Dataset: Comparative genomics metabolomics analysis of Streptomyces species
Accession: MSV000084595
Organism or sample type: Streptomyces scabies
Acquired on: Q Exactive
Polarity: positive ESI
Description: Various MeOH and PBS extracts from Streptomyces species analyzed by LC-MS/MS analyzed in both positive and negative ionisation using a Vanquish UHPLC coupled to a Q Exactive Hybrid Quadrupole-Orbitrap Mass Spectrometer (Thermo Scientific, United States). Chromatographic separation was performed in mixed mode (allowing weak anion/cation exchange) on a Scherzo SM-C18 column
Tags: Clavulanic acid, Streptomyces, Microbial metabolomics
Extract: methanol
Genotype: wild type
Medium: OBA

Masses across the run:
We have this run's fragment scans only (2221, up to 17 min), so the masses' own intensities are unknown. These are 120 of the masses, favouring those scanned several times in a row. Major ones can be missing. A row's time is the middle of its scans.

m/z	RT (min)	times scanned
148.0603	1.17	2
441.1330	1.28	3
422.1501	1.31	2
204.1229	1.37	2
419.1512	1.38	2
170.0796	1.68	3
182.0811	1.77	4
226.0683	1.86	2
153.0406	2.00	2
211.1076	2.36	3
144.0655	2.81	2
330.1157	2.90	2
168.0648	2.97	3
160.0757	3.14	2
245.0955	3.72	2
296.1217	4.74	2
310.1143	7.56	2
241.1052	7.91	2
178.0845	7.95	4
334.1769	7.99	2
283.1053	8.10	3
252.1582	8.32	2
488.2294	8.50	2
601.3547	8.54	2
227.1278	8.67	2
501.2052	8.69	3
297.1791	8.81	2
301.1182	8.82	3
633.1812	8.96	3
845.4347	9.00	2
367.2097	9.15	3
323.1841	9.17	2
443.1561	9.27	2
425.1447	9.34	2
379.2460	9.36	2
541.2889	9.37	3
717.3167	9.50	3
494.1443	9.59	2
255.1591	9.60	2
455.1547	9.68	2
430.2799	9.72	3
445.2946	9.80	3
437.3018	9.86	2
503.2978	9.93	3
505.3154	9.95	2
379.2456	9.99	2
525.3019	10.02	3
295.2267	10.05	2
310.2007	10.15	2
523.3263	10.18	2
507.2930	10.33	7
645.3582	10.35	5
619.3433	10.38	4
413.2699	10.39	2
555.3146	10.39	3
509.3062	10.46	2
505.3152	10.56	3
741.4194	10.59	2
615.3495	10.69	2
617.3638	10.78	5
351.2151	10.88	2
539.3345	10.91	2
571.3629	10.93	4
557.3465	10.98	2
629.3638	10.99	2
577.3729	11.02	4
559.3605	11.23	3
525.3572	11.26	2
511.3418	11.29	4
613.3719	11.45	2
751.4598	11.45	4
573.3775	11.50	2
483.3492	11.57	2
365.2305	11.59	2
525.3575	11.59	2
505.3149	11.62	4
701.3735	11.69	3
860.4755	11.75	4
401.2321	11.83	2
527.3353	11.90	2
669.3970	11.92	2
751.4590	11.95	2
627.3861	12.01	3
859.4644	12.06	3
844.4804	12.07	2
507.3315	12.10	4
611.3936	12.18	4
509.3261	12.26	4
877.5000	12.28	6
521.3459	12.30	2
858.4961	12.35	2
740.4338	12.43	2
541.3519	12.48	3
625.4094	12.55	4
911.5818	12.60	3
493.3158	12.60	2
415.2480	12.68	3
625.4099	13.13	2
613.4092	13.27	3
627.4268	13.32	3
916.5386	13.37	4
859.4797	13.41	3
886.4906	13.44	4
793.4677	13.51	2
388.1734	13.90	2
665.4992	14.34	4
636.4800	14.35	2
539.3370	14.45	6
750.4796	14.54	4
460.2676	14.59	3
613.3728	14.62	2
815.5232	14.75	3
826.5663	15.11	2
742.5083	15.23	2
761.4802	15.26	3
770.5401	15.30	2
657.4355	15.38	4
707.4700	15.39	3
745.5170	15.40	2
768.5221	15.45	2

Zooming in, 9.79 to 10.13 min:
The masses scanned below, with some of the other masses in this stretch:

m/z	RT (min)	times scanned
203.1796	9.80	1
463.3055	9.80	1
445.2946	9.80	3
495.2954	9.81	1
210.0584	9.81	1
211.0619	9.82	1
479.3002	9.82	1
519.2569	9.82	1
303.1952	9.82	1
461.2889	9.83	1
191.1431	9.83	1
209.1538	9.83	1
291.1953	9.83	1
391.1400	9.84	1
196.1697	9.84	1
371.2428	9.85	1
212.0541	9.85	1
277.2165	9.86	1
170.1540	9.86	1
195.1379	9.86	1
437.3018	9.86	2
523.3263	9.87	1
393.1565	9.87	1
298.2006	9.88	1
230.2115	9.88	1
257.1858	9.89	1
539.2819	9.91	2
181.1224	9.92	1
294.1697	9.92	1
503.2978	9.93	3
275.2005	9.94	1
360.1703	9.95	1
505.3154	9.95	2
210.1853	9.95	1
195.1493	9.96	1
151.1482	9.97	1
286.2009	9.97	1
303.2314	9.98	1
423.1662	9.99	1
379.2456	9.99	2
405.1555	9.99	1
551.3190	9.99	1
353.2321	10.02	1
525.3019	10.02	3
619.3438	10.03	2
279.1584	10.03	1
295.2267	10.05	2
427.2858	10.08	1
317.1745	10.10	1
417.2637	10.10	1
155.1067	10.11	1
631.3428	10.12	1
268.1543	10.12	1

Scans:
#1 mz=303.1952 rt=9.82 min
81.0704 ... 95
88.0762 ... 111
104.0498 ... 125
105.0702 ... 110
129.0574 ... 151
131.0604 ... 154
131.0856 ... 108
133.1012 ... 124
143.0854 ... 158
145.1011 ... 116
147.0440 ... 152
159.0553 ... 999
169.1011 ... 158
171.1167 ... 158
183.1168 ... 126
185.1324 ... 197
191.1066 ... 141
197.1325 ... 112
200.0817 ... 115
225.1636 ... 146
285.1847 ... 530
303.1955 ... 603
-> Ion formula C19H27O3+; adduct and structure open.
Chance of each structure for C19H26O3 [M+H]+: 19-hydroxyandrost-4-ene-3,17-dione, CC12CCC3C(CCC4=CC(=O)CCC43CO)C1CCC2=O, p=0.25; CC12CCC3C(CCC4CC(=O)C5OC5C43C)C1CCC2=O, p=0.11; formestane, CC12CCC3C(CCC4=C(O)C(=O)CCC43C)C1CCC2=O, p=0.07; CC12CCC3C(CC(=O)C45OC4CCCC35C)C1CCC2=O, p=0.06; none of these, p=0.51
Fragment ions: 81.0704 = C6H9+; 105.0702 = C8H9+; 131.0856 = C10H11+; 133.1012 = C10H13+; 143.0854 = C11H11+; 145.1011 = C11H13+; 147.0440 = C9H7O2+; 169.1011 = C13H13+; 171.1167 = C13H15+; 183.1168 = C14H15+; 185.1324 = C14H17+; 191.1066 = C12H15O2+; 197.1325 = C15H17+; 225.1636 = C17H21+ (loss of C2H6O3); 285.1847 = C19H25O2+ (loss of H2O); 303.1955 = precursor

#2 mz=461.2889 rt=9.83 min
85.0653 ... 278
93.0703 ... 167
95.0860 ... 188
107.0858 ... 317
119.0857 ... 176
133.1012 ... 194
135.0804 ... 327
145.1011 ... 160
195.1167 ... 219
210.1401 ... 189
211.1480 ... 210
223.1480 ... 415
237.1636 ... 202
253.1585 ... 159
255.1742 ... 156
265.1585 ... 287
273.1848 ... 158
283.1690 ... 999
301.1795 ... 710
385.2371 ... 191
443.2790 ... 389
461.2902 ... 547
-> Ion formula C27H41O6+; adduct and structure open.
Fragment ions: 85.0653 = C5H9O+; 93.0703 = C7H9+; 95.0860 = C7H11+; 107.0858 = C8H11+; 119.0857 = C9H11+; 133.1012 = C10H13+; 135.0804 = C9H11O+; 145.1011 = C11H13+; 195.1167 = C15H15+; 210.1401 = C16H18+•; 211.1480 = C16H19+; 223.1480 = C17H19+; 237.1636 = C18H21+; 253.1585 = C18H21O+; 255.1742 = C18H23O+; 273.1848 = C18H25O2+; 283.1690 = C19H23O2+; 301.1795 = C19H25O3+; 385.2371 = C24H33O4+ (loss of C3H8O2); 443.2790 = C27H39O5+ (loss of H2O); 461.2902 = precursor

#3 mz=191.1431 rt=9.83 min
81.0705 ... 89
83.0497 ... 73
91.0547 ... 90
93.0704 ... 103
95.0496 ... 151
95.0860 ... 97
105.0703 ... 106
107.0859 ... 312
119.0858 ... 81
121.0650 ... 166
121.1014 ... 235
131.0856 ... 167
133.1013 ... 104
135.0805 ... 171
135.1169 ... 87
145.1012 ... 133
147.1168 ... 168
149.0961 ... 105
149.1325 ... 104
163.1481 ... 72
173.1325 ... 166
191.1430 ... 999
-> Ion formula C13H19O+; adduct and structure open.
Fragment ions: 81.0705 = C6H9+; 83.0497 = C5H7O+; 91.0547 = C7H7+; 93.0704 = C7H9+ (loss of C6H10O); 95.0496 = C6H7O+ (loss of C7H12); 95.0860 = C7H11+ (loss of C6H8O); 105.0703 = C8H9+ (loss of C5H10O); 107.0859 = C8H11+ (loss of C5H8O); 119.0858 = C9H11+ (loss of C4H8O); 121.0650 = C8H9O+ (loss of C5H10); 121.1014 = C9H13+ (loss of C4H6O); 131.0856 = C10H11+ (loss of C3H8O); 133.1013 = C10H13+ (loss of C3H6O); 135.0805 = C9H11O+ (loss of C4H8); 135.1169 = C10H15+ (loss of C3H4O); 145.1012 = C11H13+ (loss of C2H6O); 147.1168 = C11H15+ (loss of C2H4O); 149.0961 = C10H13O+ (loss of C3H6); 149.1325 = C11H17+ (loss of C2H2O); 163.1481 = C12H19+ (loss of CO); 173.1325 = C13H17+ (loss of H2O); 191.1430 = precursor

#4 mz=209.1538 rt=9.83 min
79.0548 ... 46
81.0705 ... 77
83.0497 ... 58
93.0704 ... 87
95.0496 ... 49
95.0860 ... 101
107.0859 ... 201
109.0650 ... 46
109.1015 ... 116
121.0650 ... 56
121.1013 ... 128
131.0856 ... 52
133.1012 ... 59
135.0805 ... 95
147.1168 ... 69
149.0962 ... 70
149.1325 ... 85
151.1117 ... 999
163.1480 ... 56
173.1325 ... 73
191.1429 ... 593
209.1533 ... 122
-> Ion formula C13H21O2+; adduct and structure open.
Fragment ions: 79.0548 = C6H7+; 81.0705 = C6H9+; 83.0497 = C5H7O+; 93.0704 = C7H9+; 95.0496 = C6H7O+; 95.0860 = C7H11+; 107.0859 = C8H11+; 109.0650 = C7H9O+; 109.1015 = C8H13+; 121.0650 = C8H9O+ (loss of C5H12O); 121.1013 = C9H13+ (loss of C4H8O2); 131.0856 = C10H11+; 133.1012 = C10H13+ (loss of C3H8O2); 135.0805 = C9H11O+ (loss of C4H10O); 147.1168 = C11H15+ (loss of C2H6O2); 149.0962 = C10H13O+ (loss of C3H8O); 149.1325 = C11H17+ (loss of C2H4O2); 151.1117 = C10H15O+ (loss of C3H6O); 163.1480 = C12H19+ (loss of CH2O2); 173.1325 = C13H17+ (loss of 2 H2O); 191.1429 = C13H19O+ (loss of H2O); 209.1533 = precursor

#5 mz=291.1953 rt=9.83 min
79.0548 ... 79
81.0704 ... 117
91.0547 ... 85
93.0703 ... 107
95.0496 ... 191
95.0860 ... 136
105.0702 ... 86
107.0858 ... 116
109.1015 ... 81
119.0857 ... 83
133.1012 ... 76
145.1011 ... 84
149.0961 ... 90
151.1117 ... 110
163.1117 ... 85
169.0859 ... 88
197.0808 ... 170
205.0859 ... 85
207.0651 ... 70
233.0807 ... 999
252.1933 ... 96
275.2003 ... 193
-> Ion formula C18H27O3+; adduct and structure open. A better scan would help confirm this. Much of the strong signal is not assigned to this ion.

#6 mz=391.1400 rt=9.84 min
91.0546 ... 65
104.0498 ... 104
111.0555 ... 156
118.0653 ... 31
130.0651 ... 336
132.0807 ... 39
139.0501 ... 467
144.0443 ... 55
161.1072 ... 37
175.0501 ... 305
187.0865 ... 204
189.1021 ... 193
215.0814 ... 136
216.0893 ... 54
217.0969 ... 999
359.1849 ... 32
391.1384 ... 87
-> C21H19N4O4+; most likely C21H18N4O4 as [M+H]+. No structure assigned. Class: Carboxylic acids and derivatives.
Fragment ions: 91.0546 = C7H7+; 104.0498 = C7H6N+; 111.0555 = C5H7N2O+; 130.0651 = C9H8N+; 139.0501 = C6H7N2O2+; 144.0443 = C9H6NO+; 175.0501 = C9H7N2O2+; 187.0865 = C11H11N2O+; 189.1021 = C11H13N2O+; 215.0814 = C12H11N2O2+; 217.0969 = C12H13N2O2+; 391.1384 = precursor

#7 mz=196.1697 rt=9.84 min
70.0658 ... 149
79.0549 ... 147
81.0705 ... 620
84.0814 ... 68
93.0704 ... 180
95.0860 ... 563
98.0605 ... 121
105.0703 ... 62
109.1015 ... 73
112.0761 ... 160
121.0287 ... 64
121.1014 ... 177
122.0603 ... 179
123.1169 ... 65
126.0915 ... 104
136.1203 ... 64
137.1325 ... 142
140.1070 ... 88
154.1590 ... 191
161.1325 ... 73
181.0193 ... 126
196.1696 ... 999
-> Ion formula C12H22NO+; adduct and structure open.
Chance of each structure for C12H21NO [M+H]+: N-[(2E,4E)-deca-2,4-dienyl]acetamide, CCCCCC=CC=CCNC(C)=O, p=0.09; CCCCCC=CCCC1CC(=O)N1 (in silico), p=0.03; none of these, p=0.88
Fragment ions: 70.0658 = C4H8N+; 79.0549 = C6H7+; 81.0705 = C6H9+; 84.0814 = C5H10N+; 93.0704 = C7H9+; 95.0860 = C7H11+; 98.0605 = C5H8NO+ (loss of C7H14); 105.0703 = C8H9+; 109.1015 = C8H13+ (loss of C4H9NO); 112.0761 = C6H10NO+ (loss of C6H12); 121.1014 = C9H13+ (loss of C3H9NO); 123.1169 = C9H15+ (loss of C3H7NO); 126.0915 = C7H12NO+ (loss of C5H10); 137.1325 = C10H17+ (loss of C2H5NO); 140.1070 = C8H14NO+ (loss of C4H8); 154.1590 = C10H20N+ (loss of C2H2O); 161.1325 = C12H17+ (loss of H2O + NH3); 196.1696 = precursor

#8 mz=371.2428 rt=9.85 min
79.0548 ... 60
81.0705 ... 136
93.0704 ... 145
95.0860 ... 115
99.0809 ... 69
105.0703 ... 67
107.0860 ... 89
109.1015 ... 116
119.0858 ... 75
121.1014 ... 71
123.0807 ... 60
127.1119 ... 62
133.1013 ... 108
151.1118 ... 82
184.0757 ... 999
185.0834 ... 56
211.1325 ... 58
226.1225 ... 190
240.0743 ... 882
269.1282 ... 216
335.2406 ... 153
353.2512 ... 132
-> Small ions: 151.1118 C10H15O+, 133.1013 C10H13+, 127.1119 C8H15O+, 123.0807 C8H11O+, 121.1014 C9H13+, 119.0858 C9H11+, 109.1015 C8H13+, 107.0860 C8H11+, 105.0703 C8H9+, 99.0809 C6H11O+, 95.0860 C7H11+, 93.0704 C7H9+, 81.0705 C6H9+, 79.0548 C6H7+. No confident formula. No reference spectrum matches.

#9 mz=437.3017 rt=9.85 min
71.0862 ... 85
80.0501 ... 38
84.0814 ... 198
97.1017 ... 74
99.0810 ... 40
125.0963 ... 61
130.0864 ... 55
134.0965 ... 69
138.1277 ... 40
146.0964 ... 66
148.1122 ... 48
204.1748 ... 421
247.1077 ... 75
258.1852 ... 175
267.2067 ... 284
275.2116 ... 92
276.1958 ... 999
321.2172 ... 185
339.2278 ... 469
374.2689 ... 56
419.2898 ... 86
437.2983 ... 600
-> Tentative formulas, best first: C24H41N2O5+, score 0.78. If right, neutral C24H40N2O5, [M+H]+. If C24H41N2O5+: fragment formulas: 374.2689 C23H36NO3+, 339.2278 C18H31N2O4+, 321.2172 C18H29N2O3+, 276.1958 C17H26NO2+, 275.2116 C17H27N2O+, 267.2067 C15H27N2O2+, 258.1852 C17H24NO+, 204.1748 C14H22N+, 148.1122 C10H14N+, 146.0964 C10H12N+, 134.0965 C9H12N+, 130.0864 C6H12NO2+, 125.0963 C8H13O+, 97.1017 C7H13+, 84.0814 C5H10N+, 71.0862 C5H11+. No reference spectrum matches.

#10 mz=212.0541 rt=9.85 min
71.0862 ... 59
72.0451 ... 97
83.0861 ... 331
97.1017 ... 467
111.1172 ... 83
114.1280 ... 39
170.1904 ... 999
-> No confident formula. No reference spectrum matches.

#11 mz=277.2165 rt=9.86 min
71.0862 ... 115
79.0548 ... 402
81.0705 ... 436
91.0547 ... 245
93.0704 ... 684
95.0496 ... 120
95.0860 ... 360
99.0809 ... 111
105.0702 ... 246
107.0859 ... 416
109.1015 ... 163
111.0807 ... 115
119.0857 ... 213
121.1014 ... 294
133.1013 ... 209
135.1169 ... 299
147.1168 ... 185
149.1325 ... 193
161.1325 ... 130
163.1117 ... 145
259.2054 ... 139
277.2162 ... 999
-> Ion formula C18H29O2+; adduct and structure open.
Fragment ions: 71.0862 = C5H11+; 79.0548 = C6H7+; 81.0705 = C6H9+; 91.0547 = C7H7+; 93.0704 = C7H9+; 95.0496 = C6H7O+; 95.0860 = C7H11+; 99.0809 = C6H11O+; 105.0702 = C8H9+; 107.0859 = C8H11+; 109.1015 = C8H13+; 111.0807 = C7H11O+; 119.0857 = C9H11+; 121.1014 = C9H13+; 133.1013 = C10H13+; 135.1169 = C10H15+; 147.1168 = C11H15+; 149.1325 = C11H17+; 161.1325 = C12H17+; 163.1117 = C11H15O+; 259.2054 = C18H27O+ (loss of H2O); 277.2162 = precursor

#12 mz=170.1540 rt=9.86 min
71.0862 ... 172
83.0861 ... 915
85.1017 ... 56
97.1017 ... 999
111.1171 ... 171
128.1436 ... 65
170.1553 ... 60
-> Ion formula C10H20NO+; adduct and structure open.
Fragment ions: 71.0862 = C5H11+ (loss of C5H9NO); 83.0861 = C6H11+ (loss of C4H9NO); 85.1017 = C6H13+ (loss of C4H7NO); 97.1017 = C7H13+ (loss of C3H7NO); 111.1171 = C8H15+ (loss of C2H5NO); 128.1436 = C8H18N+ (loss of C2H2O); 170.1553 = precursor

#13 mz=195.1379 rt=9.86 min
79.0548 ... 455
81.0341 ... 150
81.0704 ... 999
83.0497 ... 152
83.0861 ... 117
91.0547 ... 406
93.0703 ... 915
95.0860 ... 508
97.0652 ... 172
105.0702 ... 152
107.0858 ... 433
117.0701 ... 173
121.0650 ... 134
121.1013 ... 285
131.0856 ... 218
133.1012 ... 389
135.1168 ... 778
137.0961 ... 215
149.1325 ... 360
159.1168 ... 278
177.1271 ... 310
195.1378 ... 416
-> Ion formula C12H19O2+; adduct and structure open.
Fragment ions: 79.0548 = C6H7+; 81.0341 = C5H5O+; 81.0704 = C6H9+; 83.0497 = C5H7O+; 83.0861 = C6H11+; 91.0547 = C7H7+; 93.0703 = C7H9+; 95.0860 = C7H11+; 97.0652 = C6H9O+ (loss of C6H10O); 105.0702 = C8H9+ (loss of C4H10O2); 107.0858 = C8H11+ (loss of C4H8O2); 117.0701 = C9H9+; 121.0650 = C8H9O+ (loss of C4H10O); 121.1013 = C9H13+ (loss of C3H6O2); 131.0856 = C10H11+; 133.1012 = C10H13+ (loss of C2H6O2); 135.1168 = C10H15+ (loss of C2H4O2); 137.0961 = C9H13O+ (loss of C3H6O); 149.1325 = C11H17+ (loss of CH2O2); 159.1168 = C12H15+ (loss of 2 H2O); 177.1271 = C12H17O+ (loss of H2O); 195.1378 = precursor

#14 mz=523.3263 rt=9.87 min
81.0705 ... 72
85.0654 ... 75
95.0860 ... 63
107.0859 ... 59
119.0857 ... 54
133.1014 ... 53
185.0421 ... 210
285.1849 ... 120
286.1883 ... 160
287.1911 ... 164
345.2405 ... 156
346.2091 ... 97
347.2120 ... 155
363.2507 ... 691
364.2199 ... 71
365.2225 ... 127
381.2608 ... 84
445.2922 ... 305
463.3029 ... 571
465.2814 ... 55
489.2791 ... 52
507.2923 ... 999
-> Tentative composition C29H47O8+. Another ion of the same compound would help confirm this.

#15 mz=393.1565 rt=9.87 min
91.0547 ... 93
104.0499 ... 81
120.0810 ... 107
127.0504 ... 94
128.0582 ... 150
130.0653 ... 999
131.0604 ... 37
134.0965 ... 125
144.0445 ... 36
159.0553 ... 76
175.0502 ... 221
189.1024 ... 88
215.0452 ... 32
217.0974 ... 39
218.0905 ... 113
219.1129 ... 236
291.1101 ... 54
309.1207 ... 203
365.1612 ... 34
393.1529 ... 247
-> C21H21N4O4+; most likely C21H20N4O4 as [M+H]+. No structure assigned.
Fragment ions: 91.0547 = C7H7+; 104.0499 = C7H6N+; 120.0810 = C8H10N+; 127.0504 = C5H7N2O2+; 130.0653 = C9H8N+; 134.0965 = C9H12N+; 159.0553 = C9H7N2O+; 175.0502 = C9H7N2O2+; 189.1024 = C11H13N2O+; 219.1129 = C12H15N2O2+; 291.1101 = C13H15N4O4+; 393.1529 = precursor

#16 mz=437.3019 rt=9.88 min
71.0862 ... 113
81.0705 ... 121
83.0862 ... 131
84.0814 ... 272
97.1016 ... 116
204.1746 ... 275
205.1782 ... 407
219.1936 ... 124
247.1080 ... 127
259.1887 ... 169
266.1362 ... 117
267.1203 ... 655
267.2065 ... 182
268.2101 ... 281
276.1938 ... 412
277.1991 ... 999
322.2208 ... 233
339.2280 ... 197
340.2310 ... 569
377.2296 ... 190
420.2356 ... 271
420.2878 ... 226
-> Ion formula C24H41N2O5+; adduct and structure open. A better scan would help confirm this.

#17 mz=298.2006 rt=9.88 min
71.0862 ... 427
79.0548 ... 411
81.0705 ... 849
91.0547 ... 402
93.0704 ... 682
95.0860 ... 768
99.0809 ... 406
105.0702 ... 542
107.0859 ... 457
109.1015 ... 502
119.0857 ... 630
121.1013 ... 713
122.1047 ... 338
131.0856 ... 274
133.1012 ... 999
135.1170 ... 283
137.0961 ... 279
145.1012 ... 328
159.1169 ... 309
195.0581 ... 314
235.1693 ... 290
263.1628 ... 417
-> Small ions: 137.0961 C9H13O+, 135.1170 C10H15+, 133.1012 C10H13+, 121.1013 C9H13+, 119.0857 C9H11+, 109.1015 C8H13+, 107.0859 C8H11+, 105.0702 C8H9+, 99.0809 C6H11O+, 95.0860 C7H11+, 93.0704 C7H9+, 91.0547 C7H7+, 81.0705 C6H9+. No confident formula. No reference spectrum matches.

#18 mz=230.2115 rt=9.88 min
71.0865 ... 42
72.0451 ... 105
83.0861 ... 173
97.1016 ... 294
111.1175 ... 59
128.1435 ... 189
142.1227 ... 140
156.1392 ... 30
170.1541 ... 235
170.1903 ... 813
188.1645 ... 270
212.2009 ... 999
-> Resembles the [M+H]+ spectrum of N-(10-hydroxy-10-methylundecyl)acetamide (CC(=O)NCCCCCCCCCC(C)(C)O, m/z 244.2271); the precursor differs by -CH2. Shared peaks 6, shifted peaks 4. Ion C13H28NO2+, neutral C13H27NO2. Likely change: one CH2 fewer (demethylated form or lower homolog). The link is tentative.
Fragment ions: 71.0865 = C5H11+; 72.0451 = C3H6NO+; 83.0861 = C6H11+; 97.1016 = C7H13+; 111.1175 = C8H15+; 142.1227 = C8H16NO+ (loss of C5H12O); 156.1392 = C9H18NO+ (loss of C4H10O); 170.1541 = C10H20NO+ (loss of C3H8O); 170.1903 = C11H24N+ (loss of C2H4O2); 212.2009 = C13H26NO+ (loss of H2O)

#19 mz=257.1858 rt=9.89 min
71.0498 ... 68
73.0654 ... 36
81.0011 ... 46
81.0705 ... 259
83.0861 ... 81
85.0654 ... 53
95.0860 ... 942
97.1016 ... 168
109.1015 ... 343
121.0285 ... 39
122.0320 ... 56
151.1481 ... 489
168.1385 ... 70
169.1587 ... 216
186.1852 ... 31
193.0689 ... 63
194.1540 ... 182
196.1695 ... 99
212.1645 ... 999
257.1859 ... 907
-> C13H25N2O3+; most likely C13H24N2O3 as [M+H]+. No structure assigned. Class: Carboxylic acids and derivatives.
Fragment ions: 71.0498 = C4H7O+; 81.0705 = C6H9+; 83.0861 = C6H11+; 85.0654 = C5H9O+; 95.0860 = C7H11+; 97.1016 = C7H13+; 109.1015 = C8H13+; 151.1481 = C11H19+; 168.1385 = C10H18NO+ (loss of C3H7NO2); 169.1587 = C11H21O+ (loss of C2H4N2O2); 194.1540 = C12H20NO+ (loss of CH5NO2); 196.1695 = C12H22NO+ (loss of CH3NO2); 212.1645 = C12H22NO2+ (loss of CH3NO); 257.1859 = precursor

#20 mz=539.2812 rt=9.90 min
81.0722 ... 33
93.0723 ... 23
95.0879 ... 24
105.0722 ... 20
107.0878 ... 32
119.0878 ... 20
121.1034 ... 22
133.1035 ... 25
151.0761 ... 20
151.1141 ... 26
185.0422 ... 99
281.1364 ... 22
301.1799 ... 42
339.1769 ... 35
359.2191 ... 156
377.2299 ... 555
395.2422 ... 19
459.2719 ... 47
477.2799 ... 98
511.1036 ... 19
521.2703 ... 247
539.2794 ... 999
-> Mass differences fit C6H10O5 to 377.2299, C6H12O6 to 359.2191. No confident formula. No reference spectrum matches.

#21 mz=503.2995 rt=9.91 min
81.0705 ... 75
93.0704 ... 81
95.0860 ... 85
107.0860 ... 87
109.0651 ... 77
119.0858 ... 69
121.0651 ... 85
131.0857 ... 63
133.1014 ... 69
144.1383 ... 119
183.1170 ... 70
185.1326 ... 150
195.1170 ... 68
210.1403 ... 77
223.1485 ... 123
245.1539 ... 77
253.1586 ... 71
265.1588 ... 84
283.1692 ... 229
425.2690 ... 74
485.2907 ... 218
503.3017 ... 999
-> Tentative composition C29H43O7+.
Fragment ions: 81.0705 = C6H9+; 93.0704 = C7H9+; 95.0860 = C7H11+; 107.0860 = C8H11+; 109.0651 = C7H9O+; 119.0858 = C9H11+; 121.0651 = C8H9O+; 131.0857 = C10H11+; 133.1014 = C10H13+; 183.1170 = C14H15+; 185.1326 = C14H17+; 195.1170 = C15H15+; 210.1403 = C16H18+•; 223.1485 = C17H19+; 245.1539 = C16H21O2+; 253.1586 = C18H21O+; 265.1588 = C19H21O+; 283.1692 = C19H23O2+; 425.2690 = C27H37O4+ (loss of C2H6O3); 485.2907 = C29H41O6+ (loss of H2O); 503.3017 = precursor

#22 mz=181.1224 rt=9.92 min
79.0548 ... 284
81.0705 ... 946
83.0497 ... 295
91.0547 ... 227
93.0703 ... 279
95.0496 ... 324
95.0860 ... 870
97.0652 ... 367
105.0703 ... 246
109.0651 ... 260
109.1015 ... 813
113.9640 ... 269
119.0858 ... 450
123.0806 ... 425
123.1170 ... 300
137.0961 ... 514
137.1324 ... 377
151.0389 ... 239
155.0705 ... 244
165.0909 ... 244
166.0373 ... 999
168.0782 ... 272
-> C11H17O2+; most likely C11H16O2 as [M+H]+. No structure assigned.
Fragment ions: 79.0548 = C6H7+; 81.0705 = C6H9+; 83.0497 = C5H7O+ (loss of C6H10O); 91.0547 = C7H7+ (loss of C4H10O2); 93.0703 = C7H9+ (loss of C4H8O2); 95.0496 = C6H7O+ (loss of C5H10O); 95.0860 = C7H11+ (loss of C4H6O2); 97.0652 = C6H9O+ (loss of C5H8O); 105.0703 = C8H9+ (loss of C3H8O2); 109.0651 = C7H9O+ (loss of C4H8O); 109.1015 = C8H13+ (loss of C3H4O2); 119.0858 = C9H11+ (loss of C2H6O2); 123.0806 = C8H11O+ (loss of C3H6O); 123.1170 = C9H15+ (loss of C2H2O2); 137.0961 = C9H13O+ (loss of C2H4O); 137.1324 = C10H17+ (loss of CO2); 165.0909 = C10H13O2+ (loss of CH4)

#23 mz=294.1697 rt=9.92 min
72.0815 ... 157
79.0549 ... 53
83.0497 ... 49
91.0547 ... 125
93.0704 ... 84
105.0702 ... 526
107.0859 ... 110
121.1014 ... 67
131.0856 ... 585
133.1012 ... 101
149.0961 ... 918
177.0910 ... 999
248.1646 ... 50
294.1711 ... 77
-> Level 3: related to the [M+H]+ ion of C-7-methyl substituted CFA-Ile, CCC(C)C(NC(=O)C1=CC(C)CC2C(=O)CCC12)C(=O)O, with -CH2 (-14.0157 Da). 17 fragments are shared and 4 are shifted. That gives C16H23NO4 ([M+H]+). Reads as one CH2 fewer (demethylated form or lower homolog).
Fragment ions: 72.0815 = C4H10N+; 79.0549 = C6H7+; 83.0497 = C5H7O+; 91.0547 = C7H7+; 93.0704 = C7H9+; 105.0702 = C8H9+; 107.0859 = C8H11+; 121.1014 = C9H13+; 131.0856 = C10H11+; 133.1012 = C10H13+; 149.0961 = C10H13O+; 177.0910 = C11H13O2+; 248.1646 = C15H22NO2+ (loss of CH2O2); 294.1711 = precursor

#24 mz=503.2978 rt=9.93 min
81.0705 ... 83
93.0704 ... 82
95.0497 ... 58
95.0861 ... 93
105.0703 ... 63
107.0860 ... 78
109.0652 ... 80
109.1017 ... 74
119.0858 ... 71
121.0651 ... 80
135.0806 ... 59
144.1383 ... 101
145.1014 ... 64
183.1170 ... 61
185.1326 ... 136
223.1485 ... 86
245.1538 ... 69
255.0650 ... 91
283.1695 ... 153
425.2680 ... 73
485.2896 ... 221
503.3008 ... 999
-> Tentative composition C29H43O7+.
Fragment ions: 81.0705 = C6H9+; 93.0704 = C7H9+; 95.0497 = C6H7O+; 95.0861 = C7H11+; 105.0703 = C8H9+; 107.0860 = C8H11+; 109.0652 = C7H9O+; 109.1017 = C8H13+; 119.0858 = C9H11+; 121.0651 = C8H9O+; 135.0806 = C9H11O+; 145.1014 = C11H13+; 183.1170 = C14H15+; 185.1326 = C14H17+; 223.1485 = C17H19+; 245.1538 = C16H21O2+; 255.0650 = C15H11O4+; 283.1695 = C19H23O2+; 485.2896 = C29H41O6+ (loss of H2O); 503.3008 = precursor

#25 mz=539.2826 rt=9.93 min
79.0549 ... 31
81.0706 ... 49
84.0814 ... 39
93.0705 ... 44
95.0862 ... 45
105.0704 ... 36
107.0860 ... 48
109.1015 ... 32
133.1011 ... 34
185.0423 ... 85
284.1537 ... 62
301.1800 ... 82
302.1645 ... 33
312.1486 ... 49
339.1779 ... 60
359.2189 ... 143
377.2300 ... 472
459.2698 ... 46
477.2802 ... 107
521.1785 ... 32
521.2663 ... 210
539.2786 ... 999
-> Mass differences fit C6H10O5 to 377.2300, C6H12O6 to 359.2189. Small ions: 133.1011 C10H13+, 109.1015 C8H13+, 107.0860 C8H11+, 105.0704 C8H9+, 95.0862 C7H11+, 93.0705 C7H9+, 84.0814 C5H10N+. No confident formula. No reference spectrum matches.

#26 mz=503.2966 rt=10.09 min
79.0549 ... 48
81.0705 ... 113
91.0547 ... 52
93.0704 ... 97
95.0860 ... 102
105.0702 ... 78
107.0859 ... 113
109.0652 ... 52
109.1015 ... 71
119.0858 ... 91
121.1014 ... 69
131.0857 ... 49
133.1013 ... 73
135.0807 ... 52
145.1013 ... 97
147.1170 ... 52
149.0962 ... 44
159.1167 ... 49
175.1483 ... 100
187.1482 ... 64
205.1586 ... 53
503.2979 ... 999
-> C27H44NaO7+; most likely C27H44O7 as [M+Na]+. No structure assigned.
Fragment ions: 79.0549 = C6H7+; 81.0705 = C6H9+; 91.0547 = C7H7+; 93.0704 = C7H9+; 95.0860 = C7H11+; 105.0702 = C8H9+; 107.0859 = C8H11+; 109.0652 = C7H9O+; 109.1015 = C8H13+; 119.0858 = C9H11+; 121.1014 = C9H13+; 131.0857 = C10H11+; 133.1013 = C10H13+; 135.0807 = C9H11O+; 145.1013 = C11H13+; 147.1170 = C11H15+; 149.0962 = C10H13O+; 159.1167 = C12H15+; 175.1483 = C13H19+; 187.1482 = C14H19+; 205.1586 = C14H21O+; 503.2979 = precursor

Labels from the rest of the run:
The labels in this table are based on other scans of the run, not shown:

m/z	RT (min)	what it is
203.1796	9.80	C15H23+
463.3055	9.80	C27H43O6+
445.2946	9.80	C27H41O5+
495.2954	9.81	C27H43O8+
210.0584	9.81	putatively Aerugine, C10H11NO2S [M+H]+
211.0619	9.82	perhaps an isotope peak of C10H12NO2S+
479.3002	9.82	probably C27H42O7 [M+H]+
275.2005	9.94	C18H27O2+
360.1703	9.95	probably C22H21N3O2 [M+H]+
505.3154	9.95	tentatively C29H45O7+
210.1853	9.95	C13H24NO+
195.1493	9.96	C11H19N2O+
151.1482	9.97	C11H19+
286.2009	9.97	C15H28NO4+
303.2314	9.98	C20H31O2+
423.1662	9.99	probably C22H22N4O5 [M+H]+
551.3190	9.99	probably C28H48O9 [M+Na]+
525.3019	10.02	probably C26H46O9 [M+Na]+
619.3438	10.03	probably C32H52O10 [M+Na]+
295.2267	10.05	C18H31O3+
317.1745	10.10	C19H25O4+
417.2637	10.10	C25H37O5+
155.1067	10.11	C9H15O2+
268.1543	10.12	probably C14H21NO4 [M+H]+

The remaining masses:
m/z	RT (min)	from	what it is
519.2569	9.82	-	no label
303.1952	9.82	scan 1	C19H27O3+
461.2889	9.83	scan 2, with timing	probably [M+H-H2O]+ of the molecule that gives 479.3002 (C27H42O7)
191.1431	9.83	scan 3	C13H19O+
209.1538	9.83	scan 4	C13H21O2+
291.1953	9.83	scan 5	probably C18H27O3+ (the spectrum may be mixed)
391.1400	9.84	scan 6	probably C21H18N4O4 [M+H]+
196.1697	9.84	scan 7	C12H22NO+
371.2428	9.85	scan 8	no label
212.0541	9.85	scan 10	no label
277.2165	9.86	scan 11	C18H29O2+
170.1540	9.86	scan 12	C10H20NO+
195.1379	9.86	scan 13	C12H19O2+
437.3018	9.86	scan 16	probably C24H41N2O5+
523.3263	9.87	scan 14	tentatively C29H47O8+
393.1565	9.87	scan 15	probably C21H20N4O4 [M+H]+
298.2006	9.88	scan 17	no label
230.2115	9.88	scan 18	probably C13H27NO2 [M+H]+
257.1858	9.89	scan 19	probably C13H24N2O3 [M+H]+
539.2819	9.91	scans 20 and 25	no label
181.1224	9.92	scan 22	probably C11H16O2 [M+H]+
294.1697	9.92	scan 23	probably C16H23NO4 [M+H]+
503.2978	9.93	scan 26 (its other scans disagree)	probably C27H44O7 [M+Na]+
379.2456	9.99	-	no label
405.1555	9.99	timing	probably [M+H-H2O]+ of the molecule that gives 423.1662 (C22H22N4O5)
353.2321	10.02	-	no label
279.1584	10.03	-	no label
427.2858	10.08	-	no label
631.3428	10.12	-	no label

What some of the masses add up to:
- At 9.82 min, 2 masses probably come from one molecule, C27H42O7: 479.3002 [M+H]+ and 461.2889 [M+H-H2O]+.
- At 9.99 min, 2 masses probably come from one molecule, C22H22N4O5: 423.1662 [M+H]+ and 405.1555 [M+H-H2O]+.